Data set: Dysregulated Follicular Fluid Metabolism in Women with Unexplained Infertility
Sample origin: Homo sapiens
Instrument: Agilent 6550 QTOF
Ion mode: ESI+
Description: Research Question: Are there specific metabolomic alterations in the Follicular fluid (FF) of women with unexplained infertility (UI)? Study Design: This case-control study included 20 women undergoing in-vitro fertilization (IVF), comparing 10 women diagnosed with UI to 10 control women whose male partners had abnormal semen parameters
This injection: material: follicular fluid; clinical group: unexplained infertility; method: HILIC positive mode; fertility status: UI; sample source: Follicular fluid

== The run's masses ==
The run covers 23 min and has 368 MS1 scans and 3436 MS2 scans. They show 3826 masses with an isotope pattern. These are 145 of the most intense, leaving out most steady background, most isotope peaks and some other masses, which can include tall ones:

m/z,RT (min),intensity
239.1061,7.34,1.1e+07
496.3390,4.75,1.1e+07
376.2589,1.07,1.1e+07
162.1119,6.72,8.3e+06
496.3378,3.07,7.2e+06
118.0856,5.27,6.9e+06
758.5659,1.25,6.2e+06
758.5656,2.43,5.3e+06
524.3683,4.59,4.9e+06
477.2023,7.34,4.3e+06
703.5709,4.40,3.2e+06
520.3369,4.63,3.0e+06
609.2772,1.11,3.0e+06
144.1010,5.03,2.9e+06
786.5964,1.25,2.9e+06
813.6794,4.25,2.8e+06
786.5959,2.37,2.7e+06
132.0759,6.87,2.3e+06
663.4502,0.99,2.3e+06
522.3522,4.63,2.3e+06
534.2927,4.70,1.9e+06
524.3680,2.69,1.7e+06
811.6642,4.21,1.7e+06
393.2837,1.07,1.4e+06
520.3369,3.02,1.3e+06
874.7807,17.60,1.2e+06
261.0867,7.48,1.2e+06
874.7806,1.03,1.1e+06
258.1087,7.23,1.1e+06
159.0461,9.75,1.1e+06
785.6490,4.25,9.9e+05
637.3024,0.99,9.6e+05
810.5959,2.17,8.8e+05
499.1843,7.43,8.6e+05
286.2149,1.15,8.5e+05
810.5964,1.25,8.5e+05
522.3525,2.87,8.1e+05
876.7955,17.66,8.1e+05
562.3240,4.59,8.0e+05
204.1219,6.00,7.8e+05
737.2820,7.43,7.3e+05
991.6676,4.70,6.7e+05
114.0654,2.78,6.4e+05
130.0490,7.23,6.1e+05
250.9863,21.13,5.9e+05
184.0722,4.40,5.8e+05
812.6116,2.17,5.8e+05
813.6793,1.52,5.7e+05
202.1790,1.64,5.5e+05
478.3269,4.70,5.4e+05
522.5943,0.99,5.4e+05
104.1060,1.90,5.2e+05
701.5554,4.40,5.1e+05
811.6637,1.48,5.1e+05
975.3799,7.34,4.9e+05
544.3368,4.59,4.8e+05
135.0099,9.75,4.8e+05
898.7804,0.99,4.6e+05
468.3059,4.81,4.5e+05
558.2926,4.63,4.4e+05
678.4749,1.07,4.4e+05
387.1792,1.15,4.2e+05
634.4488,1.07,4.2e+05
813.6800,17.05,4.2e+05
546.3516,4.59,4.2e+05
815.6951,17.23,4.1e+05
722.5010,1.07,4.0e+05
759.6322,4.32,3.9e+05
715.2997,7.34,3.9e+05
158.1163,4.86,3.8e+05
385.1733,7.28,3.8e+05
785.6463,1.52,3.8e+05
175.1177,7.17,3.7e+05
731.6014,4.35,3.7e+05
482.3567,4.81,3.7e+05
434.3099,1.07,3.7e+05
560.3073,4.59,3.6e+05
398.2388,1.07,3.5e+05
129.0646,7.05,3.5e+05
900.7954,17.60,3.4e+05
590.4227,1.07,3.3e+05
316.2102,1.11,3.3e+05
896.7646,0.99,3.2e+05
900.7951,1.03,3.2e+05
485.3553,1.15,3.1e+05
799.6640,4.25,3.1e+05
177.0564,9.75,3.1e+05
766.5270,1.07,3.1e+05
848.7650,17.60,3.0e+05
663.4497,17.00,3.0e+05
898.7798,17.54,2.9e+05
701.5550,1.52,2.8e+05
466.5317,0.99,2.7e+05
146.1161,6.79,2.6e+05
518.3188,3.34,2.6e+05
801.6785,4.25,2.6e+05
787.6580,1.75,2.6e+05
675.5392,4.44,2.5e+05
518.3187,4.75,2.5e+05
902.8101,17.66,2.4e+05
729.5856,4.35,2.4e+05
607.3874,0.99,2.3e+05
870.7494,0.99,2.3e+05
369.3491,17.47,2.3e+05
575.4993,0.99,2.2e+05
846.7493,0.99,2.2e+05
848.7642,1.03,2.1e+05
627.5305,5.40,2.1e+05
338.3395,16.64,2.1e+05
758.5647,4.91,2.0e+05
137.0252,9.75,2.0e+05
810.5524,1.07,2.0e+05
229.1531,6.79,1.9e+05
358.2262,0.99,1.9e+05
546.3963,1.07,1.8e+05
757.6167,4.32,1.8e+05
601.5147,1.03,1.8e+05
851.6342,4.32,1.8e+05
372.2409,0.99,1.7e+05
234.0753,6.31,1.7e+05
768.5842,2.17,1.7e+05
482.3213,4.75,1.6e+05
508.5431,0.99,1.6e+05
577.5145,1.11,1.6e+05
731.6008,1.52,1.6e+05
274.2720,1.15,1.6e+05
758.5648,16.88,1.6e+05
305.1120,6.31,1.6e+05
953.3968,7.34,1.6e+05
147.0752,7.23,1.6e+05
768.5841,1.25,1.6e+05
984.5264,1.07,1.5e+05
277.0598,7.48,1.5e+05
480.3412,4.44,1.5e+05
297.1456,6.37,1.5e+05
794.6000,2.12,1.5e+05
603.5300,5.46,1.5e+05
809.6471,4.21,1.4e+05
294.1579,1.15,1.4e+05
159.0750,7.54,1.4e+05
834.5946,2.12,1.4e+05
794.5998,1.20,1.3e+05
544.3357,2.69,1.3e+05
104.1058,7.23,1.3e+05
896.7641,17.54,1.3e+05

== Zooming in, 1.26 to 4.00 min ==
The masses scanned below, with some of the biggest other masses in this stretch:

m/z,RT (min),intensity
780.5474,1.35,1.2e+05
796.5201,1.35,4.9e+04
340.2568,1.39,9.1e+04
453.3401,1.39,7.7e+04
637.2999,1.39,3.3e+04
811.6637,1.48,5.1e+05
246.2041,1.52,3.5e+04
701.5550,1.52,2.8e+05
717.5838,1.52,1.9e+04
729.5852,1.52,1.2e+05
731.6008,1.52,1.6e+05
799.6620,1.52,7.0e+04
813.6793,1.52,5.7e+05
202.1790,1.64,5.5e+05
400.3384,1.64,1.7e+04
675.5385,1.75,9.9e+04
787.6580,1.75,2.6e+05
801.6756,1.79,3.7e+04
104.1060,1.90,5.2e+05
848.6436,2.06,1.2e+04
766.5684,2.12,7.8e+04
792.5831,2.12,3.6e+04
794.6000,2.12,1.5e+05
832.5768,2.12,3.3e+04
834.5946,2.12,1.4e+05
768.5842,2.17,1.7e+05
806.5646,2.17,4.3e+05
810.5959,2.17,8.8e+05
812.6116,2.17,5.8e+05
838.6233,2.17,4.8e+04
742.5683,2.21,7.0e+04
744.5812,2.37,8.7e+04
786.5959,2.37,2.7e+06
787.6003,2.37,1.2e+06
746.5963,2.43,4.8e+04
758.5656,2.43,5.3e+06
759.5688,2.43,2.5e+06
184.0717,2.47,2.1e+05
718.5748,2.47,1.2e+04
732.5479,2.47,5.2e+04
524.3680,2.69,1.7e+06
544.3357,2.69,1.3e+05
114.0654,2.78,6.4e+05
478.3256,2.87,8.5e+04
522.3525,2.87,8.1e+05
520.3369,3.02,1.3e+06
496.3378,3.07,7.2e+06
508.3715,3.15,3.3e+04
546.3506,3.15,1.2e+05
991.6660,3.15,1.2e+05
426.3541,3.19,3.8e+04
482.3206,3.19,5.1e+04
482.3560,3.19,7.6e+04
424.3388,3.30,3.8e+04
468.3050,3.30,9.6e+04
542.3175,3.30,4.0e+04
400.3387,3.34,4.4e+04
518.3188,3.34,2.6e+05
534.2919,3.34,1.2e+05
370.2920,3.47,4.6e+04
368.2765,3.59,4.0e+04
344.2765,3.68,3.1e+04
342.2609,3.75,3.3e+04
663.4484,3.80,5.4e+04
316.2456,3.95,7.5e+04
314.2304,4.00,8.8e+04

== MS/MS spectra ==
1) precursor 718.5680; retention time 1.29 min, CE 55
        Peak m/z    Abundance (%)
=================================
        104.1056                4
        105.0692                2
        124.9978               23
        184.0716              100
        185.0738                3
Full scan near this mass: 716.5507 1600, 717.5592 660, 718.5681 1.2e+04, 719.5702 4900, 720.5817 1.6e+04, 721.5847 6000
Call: [M+H]+ of PC O-32:1, C40H80NO7P (rule-based lipid annotation).
Peak assignments: 104.1056 C5H14NO+ | 124.9978 C2H6O4P+ | 184.0716 C5H15NO4P+

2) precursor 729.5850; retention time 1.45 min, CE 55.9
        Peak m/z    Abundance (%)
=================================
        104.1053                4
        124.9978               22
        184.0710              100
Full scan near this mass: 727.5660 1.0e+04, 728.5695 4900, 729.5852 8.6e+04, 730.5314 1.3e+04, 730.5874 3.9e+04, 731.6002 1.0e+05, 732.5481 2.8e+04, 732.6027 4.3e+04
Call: SM 36:2;O2, C41H81N2O6P, [M+H]+; sphingomyelin by its class-specific fragments. Sum composition; the individual chains are not resolved.
Peak assignments: 104.1053 C5H14NO+ | 184.0710 C5H15NO4P+

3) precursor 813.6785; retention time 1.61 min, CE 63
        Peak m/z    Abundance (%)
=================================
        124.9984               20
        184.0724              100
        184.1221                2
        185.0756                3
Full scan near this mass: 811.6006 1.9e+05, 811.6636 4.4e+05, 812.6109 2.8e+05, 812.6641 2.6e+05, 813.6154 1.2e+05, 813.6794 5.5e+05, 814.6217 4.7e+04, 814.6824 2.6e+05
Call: [M+H]+ of SM 42:2;O2, C47H93N2O6P (rule-based lipid annotation).
Peak assignments: 124.9984 C2H6O4P+ | 184.0724 C5H15NO4P+

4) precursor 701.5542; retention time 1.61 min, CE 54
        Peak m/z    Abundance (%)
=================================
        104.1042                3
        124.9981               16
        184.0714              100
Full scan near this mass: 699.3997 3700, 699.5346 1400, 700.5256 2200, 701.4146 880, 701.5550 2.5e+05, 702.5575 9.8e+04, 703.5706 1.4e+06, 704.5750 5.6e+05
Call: Lipid: SM 34:2;O2 (C39H77N2O6P, [M+H]+). Sum composition; the individual chains are not resolved.
Peak assignments: 124.9981 C2H6O4P+ | 184.0714 C5H15NO4P+

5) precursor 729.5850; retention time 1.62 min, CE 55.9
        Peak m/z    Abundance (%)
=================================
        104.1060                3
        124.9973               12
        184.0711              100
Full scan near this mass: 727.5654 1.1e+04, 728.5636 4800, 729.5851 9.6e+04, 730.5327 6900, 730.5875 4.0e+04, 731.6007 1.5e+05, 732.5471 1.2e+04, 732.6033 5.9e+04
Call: Level 3: SM 36:2;O2 | C41H81N2O6P | [M+H]+.
Peak assignments: 124.9973 C4HN2O3+ | 184.0711 C5H15NO4P+

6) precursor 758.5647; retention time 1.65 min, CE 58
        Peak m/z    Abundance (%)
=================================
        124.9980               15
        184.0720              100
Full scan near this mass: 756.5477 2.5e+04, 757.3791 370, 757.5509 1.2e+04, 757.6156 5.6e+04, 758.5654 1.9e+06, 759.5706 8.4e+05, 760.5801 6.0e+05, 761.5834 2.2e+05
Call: Lipid: PC 34:2 (C42H80NO8P, [M+H]+).
Peak assignments: 124.9980 C2H6O4P+ | 184.0720 C5H15NO4P+

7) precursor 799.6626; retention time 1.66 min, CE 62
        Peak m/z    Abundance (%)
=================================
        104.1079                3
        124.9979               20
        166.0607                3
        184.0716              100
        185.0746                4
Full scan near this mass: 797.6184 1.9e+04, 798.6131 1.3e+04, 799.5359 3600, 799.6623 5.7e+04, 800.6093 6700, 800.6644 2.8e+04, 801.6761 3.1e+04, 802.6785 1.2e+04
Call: Fragments are those of a sphingomyelin. Mass fits SM 41:2;O2, C46H91N2O6P, as [M+H]+.
Peak assignments: 184.0716 C5H15NO4P+

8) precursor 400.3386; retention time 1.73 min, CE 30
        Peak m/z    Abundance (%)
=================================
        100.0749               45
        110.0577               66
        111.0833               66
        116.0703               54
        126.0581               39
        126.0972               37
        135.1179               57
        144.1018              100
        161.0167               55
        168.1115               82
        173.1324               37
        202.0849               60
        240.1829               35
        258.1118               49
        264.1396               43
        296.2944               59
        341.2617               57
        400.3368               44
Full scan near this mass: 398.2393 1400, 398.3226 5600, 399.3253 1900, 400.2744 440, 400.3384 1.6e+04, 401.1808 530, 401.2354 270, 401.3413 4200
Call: Tentative composition C23H46NO4+. A better scan would help confirm this. Some main peaks are unassigned, so the spectrum may be mixed.

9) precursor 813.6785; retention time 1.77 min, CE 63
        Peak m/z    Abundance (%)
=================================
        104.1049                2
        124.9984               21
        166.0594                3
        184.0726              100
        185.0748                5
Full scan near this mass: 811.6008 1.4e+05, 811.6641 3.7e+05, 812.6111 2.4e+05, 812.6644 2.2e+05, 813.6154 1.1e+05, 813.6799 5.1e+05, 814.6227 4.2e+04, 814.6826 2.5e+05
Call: [M+H]+ of SM 42:2;O2, C47H93N2O6P (rule-based lipid annotation). Sum composition; the individual chains are not resolved.
Peak assignments: 124.9984 C2H6O4P+

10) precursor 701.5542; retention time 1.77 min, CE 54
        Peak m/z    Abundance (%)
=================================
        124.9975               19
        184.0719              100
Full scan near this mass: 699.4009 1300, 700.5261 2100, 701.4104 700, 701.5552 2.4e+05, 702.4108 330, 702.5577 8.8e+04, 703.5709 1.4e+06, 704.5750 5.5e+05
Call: Lipid SM 34:2;O2 (C39H77N2O6P, [M+H]+); chains and positions are not fixed.
Peak assignments: 124.9975 C4HN2O3+ | 184.0719 C5H15NO4P+

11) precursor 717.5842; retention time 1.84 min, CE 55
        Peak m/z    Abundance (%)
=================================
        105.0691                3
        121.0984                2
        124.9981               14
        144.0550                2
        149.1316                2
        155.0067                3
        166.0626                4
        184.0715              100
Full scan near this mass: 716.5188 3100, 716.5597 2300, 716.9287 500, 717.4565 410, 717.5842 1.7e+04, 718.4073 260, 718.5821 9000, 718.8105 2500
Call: SM 35:1;O2, C40H81N2O6P, [M+H]+; sphingomyelin by its class-specific fragments. Sum composition; the individual chains are not resolved.
Peak assignments: 124.9981 C2H6O4P+ | 166.0626 C12H8N+ | 184.0715 C5H15NO4P+

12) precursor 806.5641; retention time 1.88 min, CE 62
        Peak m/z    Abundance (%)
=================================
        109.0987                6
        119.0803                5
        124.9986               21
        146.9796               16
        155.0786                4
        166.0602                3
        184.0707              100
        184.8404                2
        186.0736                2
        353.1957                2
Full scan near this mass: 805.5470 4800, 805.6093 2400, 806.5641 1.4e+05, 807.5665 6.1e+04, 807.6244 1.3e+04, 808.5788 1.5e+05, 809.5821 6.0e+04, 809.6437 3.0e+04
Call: The ion is C44H82NNaO8P+. Class: Glycerophospholipids. This ion alone may not settle the call.
Peak assignments: 146.9796 C2H5NaO4P+

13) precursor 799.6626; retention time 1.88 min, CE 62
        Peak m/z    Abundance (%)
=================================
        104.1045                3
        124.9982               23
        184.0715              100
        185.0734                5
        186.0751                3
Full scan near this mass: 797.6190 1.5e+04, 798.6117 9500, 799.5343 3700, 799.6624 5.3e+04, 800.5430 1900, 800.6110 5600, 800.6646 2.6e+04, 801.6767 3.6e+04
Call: SM 41:2;O2, C46H91N2O6P, [M+H]+; sphingomyelin by its class-specific fragments.
Peak assignments: 124.9982 C2H6O4P+ | 184.0715 C5H15NO4P+

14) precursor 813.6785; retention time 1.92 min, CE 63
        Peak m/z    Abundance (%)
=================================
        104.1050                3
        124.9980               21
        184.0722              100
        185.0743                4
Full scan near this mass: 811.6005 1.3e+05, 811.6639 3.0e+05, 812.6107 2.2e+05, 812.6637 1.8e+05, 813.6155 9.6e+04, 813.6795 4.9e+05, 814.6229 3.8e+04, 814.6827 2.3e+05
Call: [M+H]+ of SM 42:2;O2, C47H93N2O6P (rule-based lipid annotation).
Peak assignments: 124.9980 C2H6O4P+ | 184.0722 C5H15NO4P+

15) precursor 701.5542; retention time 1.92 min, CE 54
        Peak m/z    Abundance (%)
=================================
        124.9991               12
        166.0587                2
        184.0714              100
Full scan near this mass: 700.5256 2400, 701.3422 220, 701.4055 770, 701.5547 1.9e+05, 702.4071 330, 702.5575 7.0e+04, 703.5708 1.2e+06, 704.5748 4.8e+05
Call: Lipid SM 34:2;O2 (C39H77N2O6P, [M+H]+); chains and positions are not fixed.
Peak assignments: 124.9991 C2H6O4P+ | 184.0714 C5H15NO4P+

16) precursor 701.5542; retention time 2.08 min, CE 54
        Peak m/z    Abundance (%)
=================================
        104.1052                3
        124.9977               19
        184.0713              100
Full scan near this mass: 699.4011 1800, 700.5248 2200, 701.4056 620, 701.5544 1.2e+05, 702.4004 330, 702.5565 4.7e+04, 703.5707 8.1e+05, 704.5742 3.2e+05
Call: Level 3: SM 34:2;O2 | C39H77N2O6P | [M+H]+.
Peak assignments: 184.0713 C5H15NO4P+

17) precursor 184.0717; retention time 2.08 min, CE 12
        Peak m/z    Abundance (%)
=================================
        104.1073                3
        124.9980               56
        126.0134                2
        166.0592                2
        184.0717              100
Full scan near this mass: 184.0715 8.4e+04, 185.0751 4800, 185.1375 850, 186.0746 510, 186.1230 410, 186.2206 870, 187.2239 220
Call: This mass peaks at the same time as that of scan 6, whose fragments include this mass, so it may be a piece broken off in the ion source. Going by this scan only: The ion is C5H15NO4P+. May be an in-source fragment.
Peak assignments: 124.9980 C2H6O4P+ loss of C3H9N | 184.0717 C5H15NO4P+ precursor

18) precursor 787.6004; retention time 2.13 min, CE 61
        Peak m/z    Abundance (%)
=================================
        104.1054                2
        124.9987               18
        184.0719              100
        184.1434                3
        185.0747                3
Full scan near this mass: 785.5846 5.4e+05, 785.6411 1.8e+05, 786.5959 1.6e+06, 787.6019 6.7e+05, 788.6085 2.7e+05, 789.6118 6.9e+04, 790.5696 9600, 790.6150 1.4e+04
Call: Tentative composition C44H85NO8P+. The selected precursor is its M+1 isotope peak.

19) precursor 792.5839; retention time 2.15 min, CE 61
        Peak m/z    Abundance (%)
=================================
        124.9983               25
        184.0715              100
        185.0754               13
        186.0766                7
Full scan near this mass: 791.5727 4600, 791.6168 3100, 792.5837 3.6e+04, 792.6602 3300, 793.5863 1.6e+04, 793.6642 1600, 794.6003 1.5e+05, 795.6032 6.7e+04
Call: Probably PC O-38:6, C46H82NO7P, as [M+H]+.
Peak assignments: 124.9983 C2H6O4P+ | 184.0715 C5H15NO4P+

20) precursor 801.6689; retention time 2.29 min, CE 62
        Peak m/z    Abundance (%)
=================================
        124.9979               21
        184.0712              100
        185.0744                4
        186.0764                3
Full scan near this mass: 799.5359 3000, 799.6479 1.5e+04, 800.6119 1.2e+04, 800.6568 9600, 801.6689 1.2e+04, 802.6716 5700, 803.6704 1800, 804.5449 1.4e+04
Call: Lipid SM 41:2;O2 (C46H91N2O6P, [M+H]+); chains and positions are not fixed. The selected precursor is its M+2 isotope peak.

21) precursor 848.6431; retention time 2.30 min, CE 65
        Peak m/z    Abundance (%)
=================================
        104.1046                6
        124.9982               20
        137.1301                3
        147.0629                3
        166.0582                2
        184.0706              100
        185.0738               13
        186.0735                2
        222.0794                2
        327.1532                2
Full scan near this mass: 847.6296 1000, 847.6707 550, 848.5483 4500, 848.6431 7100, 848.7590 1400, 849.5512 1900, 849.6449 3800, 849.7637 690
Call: ether phosphatidylcholine; PC O-42:6; C50H90NO7P; [M+H]+.
Peak assignments: 124.9982 C2H6O4P+ | 184.0706 C5H15NO4P+

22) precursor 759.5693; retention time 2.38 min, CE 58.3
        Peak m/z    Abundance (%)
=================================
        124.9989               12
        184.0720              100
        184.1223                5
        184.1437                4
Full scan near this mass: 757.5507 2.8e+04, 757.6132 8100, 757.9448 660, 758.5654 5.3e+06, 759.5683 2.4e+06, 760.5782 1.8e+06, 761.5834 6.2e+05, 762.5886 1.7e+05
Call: Probably PC 34:2, C42H80NO8P, as [M+H]+. The selected precursor is its M+1 isotope peak.

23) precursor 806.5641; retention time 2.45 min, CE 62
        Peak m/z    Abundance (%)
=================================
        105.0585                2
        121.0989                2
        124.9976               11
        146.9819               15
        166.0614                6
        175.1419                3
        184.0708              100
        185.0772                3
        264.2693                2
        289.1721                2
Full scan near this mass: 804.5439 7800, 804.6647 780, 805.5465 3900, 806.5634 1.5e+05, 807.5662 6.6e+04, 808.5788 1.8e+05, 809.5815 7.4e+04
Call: Likely formula C46H80NO8P ([M+H]+, ion C46H81NO8P+). Class: Glycerophospholipids. A better scan would help confirm this.
Peak assignments: 124.9976 C2H6O4P+ | 146.9819 C4H4O4P+ | 166.0614 C5H13NO3P+ | 184.0708 C5H15NO4P+

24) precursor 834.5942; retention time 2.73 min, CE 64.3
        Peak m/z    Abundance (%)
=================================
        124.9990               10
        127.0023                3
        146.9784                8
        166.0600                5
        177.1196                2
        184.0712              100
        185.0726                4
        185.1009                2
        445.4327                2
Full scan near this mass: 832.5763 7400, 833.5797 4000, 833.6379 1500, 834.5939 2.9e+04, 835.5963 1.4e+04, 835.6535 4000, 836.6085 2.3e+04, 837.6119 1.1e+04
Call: Lipid PC 40:6 (C48H84NO8P, [M+H]+); chains and positions are not fixed.
Peak assignments: 124.9990 C2H6O4P+ | 184.0712 C5H15NO4P+

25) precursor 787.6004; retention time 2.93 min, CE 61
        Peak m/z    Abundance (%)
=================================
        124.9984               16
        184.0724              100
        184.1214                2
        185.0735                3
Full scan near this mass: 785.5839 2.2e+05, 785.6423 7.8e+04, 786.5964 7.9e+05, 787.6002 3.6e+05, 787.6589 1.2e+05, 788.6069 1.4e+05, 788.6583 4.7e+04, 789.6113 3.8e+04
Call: The ion is C44H85NO8P+. Class: Glycerophospholipids. The selected precursor is its M+1 isotope peak.

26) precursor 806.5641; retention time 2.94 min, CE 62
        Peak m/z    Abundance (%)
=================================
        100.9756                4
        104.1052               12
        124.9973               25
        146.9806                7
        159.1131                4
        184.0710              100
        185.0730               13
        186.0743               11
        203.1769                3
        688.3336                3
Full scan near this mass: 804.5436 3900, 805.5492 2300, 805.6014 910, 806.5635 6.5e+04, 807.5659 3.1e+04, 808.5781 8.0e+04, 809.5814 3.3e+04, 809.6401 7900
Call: Likely formula C46H80NO8P ([M+H]+, ion C46H81NO8P+). Class: Glycerophospholipids. A better scan would help confirm this.
Peak assignments: 104.1052 C5H14NO+ | 184.0710 C5H15NO4P+

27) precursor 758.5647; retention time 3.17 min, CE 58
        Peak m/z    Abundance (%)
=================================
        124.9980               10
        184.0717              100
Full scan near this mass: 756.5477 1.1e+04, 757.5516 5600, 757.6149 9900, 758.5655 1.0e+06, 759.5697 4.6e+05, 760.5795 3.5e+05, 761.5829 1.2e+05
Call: Likely formula C42H80NO8P ([M+H]+, ion C42H81NO8P+). Class: Glycerophospholipids.
Peak assignments: 124.9980 C2H6O4P+ | 184.0717 C5H15NO4P+

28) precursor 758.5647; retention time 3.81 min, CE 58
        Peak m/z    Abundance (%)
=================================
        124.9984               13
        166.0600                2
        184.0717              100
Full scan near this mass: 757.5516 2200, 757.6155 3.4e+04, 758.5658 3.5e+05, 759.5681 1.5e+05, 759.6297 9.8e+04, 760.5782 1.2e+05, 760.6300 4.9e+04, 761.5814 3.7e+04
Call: phosphatidylcholine; PC 34:2; C42H80NO8P; [M+H]+.
Peak assignments: 124.9984 C2H6O4P+ | 184.0717 C5H15NO4P+

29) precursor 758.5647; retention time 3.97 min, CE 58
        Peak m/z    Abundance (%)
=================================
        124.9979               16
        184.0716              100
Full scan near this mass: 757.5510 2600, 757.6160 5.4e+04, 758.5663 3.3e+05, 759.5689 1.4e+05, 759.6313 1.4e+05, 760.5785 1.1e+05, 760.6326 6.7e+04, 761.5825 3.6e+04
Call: phosphatidylcholine; PC 34:2; C42H80NO8P; [M+H]+.
Peak assignments: 124.9979 C2H6O4P+ | 184.0716 C5H15NO4P+

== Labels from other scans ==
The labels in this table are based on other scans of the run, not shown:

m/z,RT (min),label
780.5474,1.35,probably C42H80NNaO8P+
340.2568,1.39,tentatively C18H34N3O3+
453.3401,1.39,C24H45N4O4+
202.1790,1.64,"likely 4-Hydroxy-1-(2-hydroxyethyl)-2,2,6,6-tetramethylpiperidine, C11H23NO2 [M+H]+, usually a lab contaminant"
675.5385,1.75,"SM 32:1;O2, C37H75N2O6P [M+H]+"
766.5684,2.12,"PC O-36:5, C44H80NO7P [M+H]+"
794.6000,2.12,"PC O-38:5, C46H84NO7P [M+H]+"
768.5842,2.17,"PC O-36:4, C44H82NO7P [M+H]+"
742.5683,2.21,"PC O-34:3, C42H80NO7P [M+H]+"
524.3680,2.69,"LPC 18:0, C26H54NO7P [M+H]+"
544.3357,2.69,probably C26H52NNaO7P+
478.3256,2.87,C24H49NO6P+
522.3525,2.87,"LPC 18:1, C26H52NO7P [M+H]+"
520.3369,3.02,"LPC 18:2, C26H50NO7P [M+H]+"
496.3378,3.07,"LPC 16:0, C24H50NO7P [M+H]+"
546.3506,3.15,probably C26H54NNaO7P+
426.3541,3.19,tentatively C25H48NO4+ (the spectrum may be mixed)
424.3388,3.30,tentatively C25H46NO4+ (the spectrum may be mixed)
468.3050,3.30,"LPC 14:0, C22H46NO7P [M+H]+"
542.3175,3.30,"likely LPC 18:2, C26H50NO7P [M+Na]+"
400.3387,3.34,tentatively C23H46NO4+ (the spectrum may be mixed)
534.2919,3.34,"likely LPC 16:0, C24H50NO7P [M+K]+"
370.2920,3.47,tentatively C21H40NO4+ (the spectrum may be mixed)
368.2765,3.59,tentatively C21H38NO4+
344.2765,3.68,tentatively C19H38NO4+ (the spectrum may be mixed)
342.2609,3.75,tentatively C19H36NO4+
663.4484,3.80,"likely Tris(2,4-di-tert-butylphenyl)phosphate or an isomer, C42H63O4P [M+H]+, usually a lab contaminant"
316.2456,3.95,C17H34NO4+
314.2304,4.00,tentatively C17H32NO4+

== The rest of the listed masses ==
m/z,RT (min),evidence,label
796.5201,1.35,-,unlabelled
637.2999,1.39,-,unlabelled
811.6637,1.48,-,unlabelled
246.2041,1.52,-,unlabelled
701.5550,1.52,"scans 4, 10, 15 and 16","SM 34:2;O2, C39H77N2O6P [M+H]+"
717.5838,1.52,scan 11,"SM 35:1;O2, C40H81N2O6P [M+H]+"
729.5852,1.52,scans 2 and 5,"SM 36:2;O2, C41H81N2O6P [M+H]+"
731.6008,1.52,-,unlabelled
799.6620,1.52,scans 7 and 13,"SM 41:2;O2, C46H91N2O6P [M+H]+"
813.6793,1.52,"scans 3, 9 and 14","SM 42:2;O2, C47H93N2O6P [M+H]+"
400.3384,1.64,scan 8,tentatively C23H46NO4+ (the spectrum may be mixed)
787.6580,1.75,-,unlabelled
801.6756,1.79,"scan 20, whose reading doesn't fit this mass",unlabelled
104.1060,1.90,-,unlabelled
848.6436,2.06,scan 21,"PC O-42:6, C50H90NO7P [M+H]+"
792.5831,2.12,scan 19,"likely PC O-38:6, C46H82NO7P [M+H]+"
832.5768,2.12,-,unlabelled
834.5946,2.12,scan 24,"PC 40:6, C48H84NO8P [M+H]+"
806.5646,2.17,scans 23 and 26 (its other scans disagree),probably C46H80NO8P [M+H]+
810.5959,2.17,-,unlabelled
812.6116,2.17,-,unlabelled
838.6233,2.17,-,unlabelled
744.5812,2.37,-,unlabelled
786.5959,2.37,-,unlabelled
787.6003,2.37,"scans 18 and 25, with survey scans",probably an isotope peak of 786.5959
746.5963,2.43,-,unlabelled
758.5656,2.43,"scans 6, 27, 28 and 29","PC 34:2, C42H80NO8P [M+H]+"
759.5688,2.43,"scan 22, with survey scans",probably an isotope peak of 758.5656
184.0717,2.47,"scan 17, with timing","C5H15NO4P+, probably an in-source fragment of the molecule that gives 758.5656 (PC 34:2)"
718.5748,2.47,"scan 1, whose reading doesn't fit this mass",unlabelled
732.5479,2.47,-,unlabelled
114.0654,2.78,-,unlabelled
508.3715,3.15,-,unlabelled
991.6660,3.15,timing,probably [2M+H]+ of the molecule that gives 496.3378 (LPC 16:0)
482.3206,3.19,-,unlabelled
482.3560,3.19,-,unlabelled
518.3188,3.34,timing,probably [M+Na]+ of the molecule that gives 534.2919 (likely LPC 16:0)

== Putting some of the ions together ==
- At 2.43 min, 2 masses probably come from one molecule, PC 34:2 (C42H80NO8P): 758.5656 [M+H]+ and 184.0717 fragment.
- At 3.07 min, 2 masses probably come from one molecule, LPC 16:0 (C24H50NO7P): 496.3378 [M+H]+ and 991.6660 [2M+H]+.
- At 3.34 min, 2 masses probably come from one molecule, likely LPC 16:0 (C24H50NO7P): 534.2919 [M+K]+ and 518.3188 [M+Na]+.